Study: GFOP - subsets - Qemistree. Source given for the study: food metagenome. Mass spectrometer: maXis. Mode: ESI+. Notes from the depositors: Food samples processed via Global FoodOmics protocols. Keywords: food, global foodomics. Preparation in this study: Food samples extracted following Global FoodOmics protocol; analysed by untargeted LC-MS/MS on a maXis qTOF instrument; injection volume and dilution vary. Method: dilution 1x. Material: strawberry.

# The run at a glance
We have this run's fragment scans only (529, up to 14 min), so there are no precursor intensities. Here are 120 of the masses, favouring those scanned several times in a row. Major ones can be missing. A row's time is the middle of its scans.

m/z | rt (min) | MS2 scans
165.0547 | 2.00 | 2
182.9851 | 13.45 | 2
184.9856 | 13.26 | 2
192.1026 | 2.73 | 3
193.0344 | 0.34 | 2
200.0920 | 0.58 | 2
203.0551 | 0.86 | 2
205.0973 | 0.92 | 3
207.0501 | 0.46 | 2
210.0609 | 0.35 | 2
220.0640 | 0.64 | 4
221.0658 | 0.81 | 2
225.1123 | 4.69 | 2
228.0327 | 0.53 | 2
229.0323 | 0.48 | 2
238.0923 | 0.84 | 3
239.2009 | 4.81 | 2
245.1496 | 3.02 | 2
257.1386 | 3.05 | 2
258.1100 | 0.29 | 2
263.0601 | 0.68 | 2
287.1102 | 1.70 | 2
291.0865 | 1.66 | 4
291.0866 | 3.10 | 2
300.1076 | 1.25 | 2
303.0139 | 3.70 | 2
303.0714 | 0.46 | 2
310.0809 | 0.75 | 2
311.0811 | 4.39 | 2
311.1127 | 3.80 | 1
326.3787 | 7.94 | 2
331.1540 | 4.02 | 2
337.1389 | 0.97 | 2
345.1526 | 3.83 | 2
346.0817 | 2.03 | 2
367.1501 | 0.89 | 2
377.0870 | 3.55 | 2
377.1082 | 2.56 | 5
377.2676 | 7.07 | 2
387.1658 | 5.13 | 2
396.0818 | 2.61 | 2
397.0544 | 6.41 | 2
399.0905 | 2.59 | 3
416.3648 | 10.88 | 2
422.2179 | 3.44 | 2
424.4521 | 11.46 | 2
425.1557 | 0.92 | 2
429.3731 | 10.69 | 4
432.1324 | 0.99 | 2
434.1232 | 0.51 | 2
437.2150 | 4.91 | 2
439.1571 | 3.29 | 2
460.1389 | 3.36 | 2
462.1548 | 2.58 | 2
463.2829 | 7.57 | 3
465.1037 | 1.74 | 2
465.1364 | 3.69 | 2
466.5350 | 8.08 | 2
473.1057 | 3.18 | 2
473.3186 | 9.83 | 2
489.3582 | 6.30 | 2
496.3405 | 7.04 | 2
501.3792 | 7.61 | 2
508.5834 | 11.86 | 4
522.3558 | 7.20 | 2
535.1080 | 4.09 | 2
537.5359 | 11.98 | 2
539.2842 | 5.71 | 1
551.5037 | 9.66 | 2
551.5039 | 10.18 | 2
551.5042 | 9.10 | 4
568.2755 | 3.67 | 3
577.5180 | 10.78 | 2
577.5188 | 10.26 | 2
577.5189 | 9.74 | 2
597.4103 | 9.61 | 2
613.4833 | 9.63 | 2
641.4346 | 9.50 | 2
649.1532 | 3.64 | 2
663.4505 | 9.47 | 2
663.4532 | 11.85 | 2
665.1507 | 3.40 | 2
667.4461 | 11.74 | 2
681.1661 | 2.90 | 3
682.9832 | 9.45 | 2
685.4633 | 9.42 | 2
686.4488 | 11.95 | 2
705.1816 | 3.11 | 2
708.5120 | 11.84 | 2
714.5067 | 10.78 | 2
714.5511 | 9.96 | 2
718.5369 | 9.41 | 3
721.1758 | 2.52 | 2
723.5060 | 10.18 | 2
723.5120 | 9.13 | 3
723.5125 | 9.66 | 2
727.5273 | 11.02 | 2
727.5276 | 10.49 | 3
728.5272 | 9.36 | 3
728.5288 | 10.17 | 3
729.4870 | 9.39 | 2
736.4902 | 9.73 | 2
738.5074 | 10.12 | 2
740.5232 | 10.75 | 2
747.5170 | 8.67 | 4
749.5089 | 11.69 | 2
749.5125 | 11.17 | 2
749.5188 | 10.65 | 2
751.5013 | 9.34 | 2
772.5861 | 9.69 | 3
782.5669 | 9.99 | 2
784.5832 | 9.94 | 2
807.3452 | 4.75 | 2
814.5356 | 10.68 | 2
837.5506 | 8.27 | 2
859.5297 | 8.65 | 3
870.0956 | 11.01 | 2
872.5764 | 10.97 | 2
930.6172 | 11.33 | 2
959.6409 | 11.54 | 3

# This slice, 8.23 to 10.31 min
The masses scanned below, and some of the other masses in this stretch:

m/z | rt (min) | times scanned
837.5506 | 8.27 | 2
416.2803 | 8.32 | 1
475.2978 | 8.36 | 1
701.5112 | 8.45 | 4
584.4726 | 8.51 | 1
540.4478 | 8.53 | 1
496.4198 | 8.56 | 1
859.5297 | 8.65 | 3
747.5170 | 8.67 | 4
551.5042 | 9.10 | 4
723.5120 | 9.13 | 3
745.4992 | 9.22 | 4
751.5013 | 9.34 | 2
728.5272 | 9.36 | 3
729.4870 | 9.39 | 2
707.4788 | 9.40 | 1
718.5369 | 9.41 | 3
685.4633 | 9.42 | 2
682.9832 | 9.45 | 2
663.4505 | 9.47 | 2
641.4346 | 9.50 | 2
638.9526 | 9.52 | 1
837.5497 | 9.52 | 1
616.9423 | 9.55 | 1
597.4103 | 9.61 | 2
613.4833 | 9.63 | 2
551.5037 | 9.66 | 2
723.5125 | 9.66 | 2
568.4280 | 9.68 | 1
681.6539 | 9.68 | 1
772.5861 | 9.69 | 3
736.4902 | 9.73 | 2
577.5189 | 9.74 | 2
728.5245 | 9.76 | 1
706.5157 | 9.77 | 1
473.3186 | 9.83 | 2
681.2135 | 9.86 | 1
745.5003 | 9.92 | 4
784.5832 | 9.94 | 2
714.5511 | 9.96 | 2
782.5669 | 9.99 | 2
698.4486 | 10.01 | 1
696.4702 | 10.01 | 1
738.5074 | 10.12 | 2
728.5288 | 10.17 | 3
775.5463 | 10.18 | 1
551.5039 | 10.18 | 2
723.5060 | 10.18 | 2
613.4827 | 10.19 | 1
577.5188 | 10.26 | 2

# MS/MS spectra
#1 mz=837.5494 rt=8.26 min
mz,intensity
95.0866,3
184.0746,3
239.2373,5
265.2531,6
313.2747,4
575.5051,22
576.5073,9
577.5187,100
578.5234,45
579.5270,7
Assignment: Likely formula C43H81O13P ([M+H]+, ion C43H82O13P+). Class: Glycerophospholipids.

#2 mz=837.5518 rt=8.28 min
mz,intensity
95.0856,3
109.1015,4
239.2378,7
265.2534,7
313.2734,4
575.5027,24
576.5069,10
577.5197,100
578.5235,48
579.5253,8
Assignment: Likely formula C43H81O13P ([M+H]+, ion C43H82O13P+).

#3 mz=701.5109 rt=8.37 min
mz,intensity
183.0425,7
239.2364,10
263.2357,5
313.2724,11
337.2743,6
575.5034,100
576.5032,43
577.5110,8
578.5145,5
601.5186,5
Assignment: [M+H]+ of C39H73O8P; a weak lead is 1-palmitoyl-2-linoleoyl-glycero-3-phosphoethanol, CCCCCC=CCC=CCCCCCCCC(=O)OC(COC(=O)CCCCCCCCCCCCCCC)COP(=O)(O)OCC or something close to it. Class: Glycerophospholipids.

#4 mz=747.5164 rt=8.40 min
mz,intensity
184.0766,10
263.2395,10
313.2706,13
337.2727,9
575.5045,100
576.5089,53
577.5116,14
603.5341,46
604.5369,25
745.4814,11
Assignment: Likely formula C40H75O10P ([M+H]+, ion C40H76O10P+).

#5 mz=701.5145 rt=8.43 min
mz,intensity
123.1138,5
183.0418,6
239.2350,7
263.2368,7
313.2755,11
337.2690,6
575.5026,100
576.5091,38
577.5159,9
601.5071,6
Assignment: [M+H]+ of C39H73O8P; a weak lead is 1-palmitoyl-2-linoleoyl-glycero-3-phosphoethanol, CCCCCC=CCC=CCCCCCCCC(=O)OC(COC(=O)CCCCCCCCCCCCCCC)COP(=O)(O)OCC or something close to it.

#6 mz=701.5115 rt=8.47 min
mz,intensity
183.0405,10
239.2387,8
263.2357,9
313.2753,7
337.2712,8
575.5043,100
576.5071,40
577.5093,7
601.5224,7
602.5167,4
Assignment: Best ion formula, uncertain: C39H74O8P+. This ion alone may not settle the call.

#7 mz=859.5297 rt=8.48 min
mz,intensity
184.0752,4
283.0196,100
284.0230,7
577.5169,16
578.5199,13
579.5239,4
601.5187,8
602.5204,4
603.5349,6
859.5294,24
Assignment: Likely formula C43H81O13P ([M+Na]+, ion C43H81NaO13P+). Class: Glycerophospholipids.

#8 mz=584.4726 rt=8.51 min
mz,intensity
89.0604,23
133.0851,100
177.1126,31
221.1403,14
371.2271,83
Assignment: Likely formula C30H62O9 ([M+NH4]+, ion C30H66NO9+). Class: Organooxygen compounds.
Ranked candidates for C30H62O9 [M+NH4]+: CCCCCCCCCCCCCCOCCOCCOCCOCCOCCOCCOCCOCCO 45%; CCCCCCCCCCCCC(C)OCCOCCOCCOCCOCCOCCOCCOCCO (in silico) 3%; not listed 52%

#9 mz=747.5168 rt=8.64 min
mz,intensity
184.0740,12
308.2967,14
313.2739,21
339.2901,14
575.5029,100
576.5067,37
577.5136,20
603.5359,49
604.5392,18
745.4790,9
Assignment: Likely formula C40H75O10P ([M+H]+, ion C40H76O10P+).

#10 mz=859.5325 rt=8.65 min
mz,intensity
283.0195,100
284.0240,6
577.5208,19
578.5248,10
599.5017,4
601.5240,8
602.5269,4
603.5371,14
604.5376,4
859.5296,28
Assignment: Likely formula C43H81O13P ([M+Na]+, ion C43H81NaO13P+).

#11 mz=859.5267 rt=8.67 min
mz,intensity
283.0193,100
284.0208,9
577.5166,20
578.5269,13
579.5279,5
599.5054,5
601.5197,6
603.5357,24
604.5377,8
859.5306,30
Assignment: Likely formula C43H81O13P ([M+Na]+, ion C43H81NaO13P+).

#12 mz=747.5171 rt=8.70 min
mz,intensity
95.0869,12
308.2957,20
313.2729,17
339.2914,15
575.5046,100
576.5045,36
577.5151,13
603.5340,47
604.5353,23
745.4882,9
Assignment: Likely formula C40H75O10P ([M+H]+, ion C40H76O10P+). Class: Glycerophospholipids.

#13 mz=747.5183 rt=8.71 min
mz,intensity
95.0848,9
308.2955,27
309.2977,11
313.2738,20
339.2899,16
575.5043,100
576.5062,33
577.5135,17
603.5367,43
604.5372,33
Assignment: Likely formula C40H75O10P ([M+H]+, ion C40H76O10P+).

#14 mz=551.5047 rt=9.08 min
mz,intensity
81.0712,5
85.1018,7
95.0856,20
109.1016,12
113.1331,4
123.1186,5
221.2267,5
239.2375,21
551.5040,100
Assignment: The ion is C35H67O4+.

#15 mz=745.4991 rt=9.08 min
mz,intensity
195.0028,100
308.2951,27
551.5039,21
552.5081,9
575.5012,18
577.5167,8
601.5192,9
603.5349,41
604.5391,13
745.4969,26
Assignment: Likely formula C38H75O10P ([M+Na]+, ion C38H75NaO10P+).

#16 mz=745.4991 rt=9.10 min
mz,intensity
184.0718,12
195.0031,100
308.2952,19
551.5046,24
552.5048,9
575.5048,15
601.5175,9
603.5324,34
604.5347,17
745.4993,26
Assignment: Likely formula C38H75O10P ([M+Na]+, ion C38H75NaO10P+).

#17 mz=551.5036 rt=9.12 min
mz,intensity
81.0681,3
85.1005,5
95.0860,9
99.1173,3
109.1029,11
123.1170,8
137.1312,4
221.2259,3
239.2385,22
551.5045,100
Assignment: Best ion formula, uncertain: C35H67O4+. This spectrum alone may not be enough to confirm it.

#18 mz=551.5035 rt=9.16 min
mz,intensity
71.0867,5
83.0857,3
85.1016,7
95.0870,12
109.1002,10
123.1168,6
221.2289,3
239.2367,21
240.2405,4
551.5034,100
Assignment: Best ion formula, uncertain: C35H67O4+. This spectrum alone may not be enough to confirm it.

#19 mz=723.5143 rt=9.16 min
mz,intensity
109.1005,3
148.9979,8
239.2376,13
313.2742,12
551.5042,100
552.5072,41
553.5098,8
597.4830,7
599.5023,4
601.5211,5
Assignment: Best ion formula, uncertain: C38H76O10P+.

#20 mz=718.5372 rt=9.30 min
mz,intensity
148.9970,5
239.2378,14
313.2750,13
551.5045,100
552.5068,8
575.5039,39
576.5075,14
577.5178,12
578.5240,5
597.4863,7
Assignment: Losses from the precursor: C2H8NO4P to 577.5178. Best ion formula, uncertain: C39H77NO8P+.

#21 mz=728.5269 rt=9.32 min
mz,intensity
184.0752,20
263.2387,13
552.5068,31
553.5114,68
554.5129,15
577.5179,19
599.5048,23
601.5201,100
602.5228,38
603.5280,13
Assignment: Best ion formula, uncertain: C38H75NNaO10+. This ion alone may not settle the call.

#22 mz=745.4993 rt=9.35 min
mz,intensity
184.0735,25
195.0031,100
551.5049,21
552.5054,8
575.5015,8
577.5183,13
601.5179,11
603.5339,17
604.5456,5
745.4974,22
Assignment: Level 3: C38H75O10P | [M+Na]+ | PG 32:0 or isomer.

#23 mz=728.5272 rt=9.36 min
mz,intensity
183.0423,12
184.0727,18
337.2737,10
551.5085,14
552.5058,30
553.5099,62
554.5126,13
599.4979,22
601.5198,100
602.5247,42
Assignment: Unknown.

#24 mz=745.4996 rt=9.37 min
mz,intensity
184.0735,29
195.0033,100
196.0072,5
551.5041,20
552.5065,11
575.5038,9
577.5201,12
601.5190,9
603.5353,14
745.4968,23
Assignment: Tentative: PG 32:0 (C38H75O10P, [M+Na]+).

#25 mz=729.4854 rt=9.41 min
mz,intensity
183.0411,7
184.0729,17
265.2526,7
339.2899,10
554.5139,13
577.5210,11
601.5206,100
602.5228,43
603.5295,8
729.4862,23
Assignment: Best ion formula, uncertain: C41H71NaO7P+. This ion alone may not settle the call.

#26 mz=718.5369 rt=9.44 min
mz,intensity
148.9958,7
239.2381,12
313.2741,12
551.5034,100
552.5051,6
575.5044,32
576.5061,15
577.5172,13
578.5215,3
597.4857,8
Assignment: Losses from the precursor: C2H8NO4P to 577.5172. Best ion formula, uncertain: C39H77NO8P+. Class: Glycerophospholipids.

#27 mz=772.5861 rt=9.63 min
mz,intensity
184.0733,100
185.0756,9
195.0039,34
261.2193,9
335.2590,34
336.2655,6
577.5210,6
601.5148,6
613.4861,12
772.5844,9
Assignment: Best ion formula, uncertain: C43H83NO8P+. Class: Glycerophospholipids.

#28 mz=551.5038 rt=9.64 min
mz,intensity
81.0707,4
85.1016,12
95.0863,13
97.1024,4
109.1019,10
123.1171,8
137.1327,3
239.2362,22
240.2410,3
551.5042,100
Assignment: The ion is C35H67O4+.

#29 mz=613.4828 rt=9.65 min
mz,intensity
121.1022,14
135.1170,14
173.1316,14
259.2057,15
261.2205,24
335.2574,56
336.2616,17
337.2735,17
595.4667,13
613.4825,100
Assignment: Likely formula C39H64O5 ([M+H]+, ion C39H65O5+). Class: Glycerolipids.

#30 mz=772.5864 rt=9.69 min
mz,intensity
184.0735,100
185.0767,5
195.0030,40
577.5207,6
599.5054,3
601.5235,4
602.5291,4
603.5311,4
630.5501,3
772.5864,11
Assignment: Best ion formula, uncertain: C43H83NO8P+.

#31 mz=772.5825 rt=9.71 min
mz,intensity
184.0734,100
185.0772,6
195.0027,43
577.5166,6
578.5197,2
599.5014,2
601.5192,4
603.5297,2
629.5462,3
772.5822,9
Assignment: Best ion formula, uncertain: C43H83NO8P+.

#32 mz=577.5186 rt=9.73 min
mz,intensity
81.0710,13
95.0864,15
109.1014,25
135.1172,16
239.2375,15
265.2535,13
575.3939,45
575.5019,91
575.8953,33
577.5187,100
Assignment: The ion is C37H69O4+.

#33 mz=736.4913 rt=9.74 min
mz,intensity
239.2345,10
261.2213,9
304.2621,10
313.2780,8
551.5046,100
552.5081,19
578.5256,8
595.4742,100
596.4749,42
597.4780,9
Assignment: Losses from the precursor: C2H8NO4P to 595.4742. Best ion formula, uncertain: C41H71NO8P+. A better scan would help confirm this.

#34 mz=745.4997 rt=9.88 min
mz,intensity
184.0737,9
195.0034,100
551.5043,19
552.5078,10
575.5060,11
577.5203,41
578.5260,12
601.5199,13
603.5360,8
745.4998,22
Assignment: [M+Na]+ of C38H75O10P. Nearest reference: PG 32:0; the fit is partial.

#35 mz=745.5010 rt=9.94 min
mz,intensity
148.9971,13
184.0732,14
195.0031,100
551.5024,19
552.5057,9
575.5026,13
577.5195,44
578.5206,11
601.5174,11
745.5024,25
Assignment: Level 3: C38H75O10P | [M+Na]+ | PG 32:0 or isomer.

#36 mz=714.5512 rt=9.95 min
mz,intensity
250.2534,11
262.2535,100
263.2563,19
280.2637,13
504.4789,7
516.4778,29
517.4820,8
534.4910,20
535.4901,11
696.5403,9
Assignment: Tentatively the lipid HexCer 34:2;O3 (C40H75NO9, [M+H]+).

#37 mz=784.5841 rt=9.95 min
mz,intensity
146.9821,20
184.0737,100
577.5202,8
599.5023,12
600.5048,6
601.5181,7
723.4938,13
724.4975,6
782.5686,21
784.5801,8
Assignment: Likely formula C44H82NO8P ([M+H]+, ion C44H83NO8P+).

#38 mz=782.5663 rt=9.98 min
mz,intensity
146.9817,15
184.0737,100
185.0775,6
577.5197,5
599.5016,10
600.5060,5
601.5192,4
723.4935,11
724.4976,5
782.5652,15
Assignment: The ion is C42H82NNaO8P+. Class: Glycerophospholipids.

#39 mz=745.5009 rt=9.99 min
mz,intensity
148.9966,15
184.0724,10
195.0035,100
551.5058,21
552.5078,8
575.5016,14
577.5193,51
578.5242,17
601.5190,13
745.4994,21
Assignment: Best ion formula, uncertain: C38H75NaO10P+.

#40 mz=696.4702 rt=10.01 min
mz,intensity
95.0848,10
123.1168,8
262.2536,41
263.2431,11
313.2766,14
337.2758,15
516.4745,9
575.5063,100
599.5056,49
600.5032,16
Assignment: Fragments with one fitting formula: 123.1168 C9H15+.

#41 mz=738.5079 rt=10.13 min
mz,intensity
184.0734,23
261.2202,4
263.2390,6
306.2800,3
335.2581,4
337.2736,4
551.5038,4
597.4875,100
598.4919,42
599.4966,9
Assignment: The ion is C41H73NO8P+. Class: Glycerophospholipids.

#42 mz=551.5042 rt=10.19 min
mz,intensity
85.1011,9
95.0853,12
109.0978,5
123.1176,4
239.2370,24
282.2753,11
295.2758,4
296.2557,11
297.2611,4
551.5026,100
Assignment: The ion is C35H67O4+.

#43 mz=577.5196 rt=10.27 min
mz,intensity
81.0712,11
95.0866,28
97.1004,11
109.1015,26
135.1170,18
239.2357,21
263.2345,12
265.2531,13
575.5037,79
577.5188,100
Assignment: The ion is C37H69O4+.

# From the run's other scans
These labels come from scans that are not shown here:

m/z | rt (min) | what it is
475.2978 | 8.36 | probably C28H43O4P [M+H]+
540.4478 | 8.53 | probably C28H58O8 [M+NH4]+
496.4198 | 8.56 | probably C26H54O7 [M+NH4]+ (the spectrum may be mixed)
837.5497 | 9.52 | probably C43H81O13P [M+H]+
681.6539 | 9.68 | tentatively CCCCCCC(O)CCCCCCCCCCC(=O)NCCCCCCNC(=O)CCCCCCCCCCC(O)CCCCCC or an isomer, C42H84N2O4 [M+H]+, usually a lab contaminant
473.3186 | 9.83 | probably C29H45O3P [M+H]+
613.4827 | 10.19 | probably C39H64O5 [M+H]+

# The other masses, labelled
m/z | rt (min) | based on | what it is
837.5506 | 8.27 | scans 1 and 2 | probably C43H81O13P [M+H]+
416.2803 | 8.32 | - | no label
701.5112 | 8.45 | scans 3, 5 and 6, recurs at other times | tentatively 1-palmitoyl-2-linoleoyl-glycero-3-phosphoethanol or an isomer, C39H73O8P [M+H]+ (perhaps background, or a peak's tail)
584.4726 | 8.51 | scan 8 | probably C30H62O9 [M+NH4]+
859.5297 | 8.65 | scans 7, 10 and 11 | probably C43H81O13P [M+Na]+
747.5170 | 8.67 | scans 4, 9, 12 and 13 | probably C40H75O10P [M+H]+
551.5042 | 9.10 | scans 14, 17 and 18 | C35H67O4+
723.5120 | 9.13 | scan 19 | tentatively C38H76O10P+
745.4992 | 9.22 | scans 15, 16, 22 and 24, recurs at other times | tentatively PG 32:0 or an isomer, C38H75O10P [M+Na]+ (perhaps background, or a peak's tail)
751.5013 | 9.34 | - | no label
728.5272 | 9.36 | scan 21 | tentatively C38H75NNaO10+
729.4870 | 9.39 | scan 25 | tentatively C41H71NaO7P+
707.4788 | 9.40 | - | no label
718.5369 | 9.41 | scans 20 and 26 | tentatively C39H77NO8P+
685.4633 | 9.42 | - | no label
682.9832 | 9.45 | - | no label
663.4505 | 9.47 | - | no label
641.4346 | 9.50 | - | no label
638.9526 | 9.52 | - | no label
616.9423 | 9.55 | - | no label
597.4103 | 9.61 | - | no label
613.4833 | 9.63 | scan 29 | probably C39H64O5 [M+H]+
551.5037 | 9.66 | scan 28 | C35H67O4+
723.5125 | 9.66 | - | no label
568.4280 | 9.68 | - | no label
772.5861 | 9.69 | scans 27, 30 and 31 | tentatively C43H83NO8P+
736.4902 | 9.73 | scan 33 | tentatively C41H71NO8P+
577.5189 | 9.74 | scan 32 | probably C37H69O4+
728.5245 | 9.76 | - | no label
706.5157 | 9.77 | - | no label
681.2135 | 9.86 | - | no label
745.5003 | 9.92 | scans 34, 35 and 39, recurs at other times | tentatively PG 32:0 or an isomer, C38H75O10P [M+Na]+ (perhaps background, or a peak's tail)
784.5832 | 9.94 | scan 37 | probably C44H82NO8P [M+H]+
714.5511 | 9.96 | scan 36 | tentatively HexCer 34:2;O3, C40H75NO9 [M+H]+
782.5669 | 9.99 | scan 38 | C42H82NNaO8P+
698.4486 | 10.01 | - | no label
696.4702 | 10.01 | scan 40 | no label
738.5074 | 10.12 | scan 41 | C41H73NO8P+
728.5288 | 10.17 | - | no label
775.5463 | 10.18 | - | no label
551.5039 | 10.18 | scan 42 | probably C35H67O4+
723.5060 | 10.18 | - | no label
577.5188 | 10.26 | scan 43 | probably C37H69O4+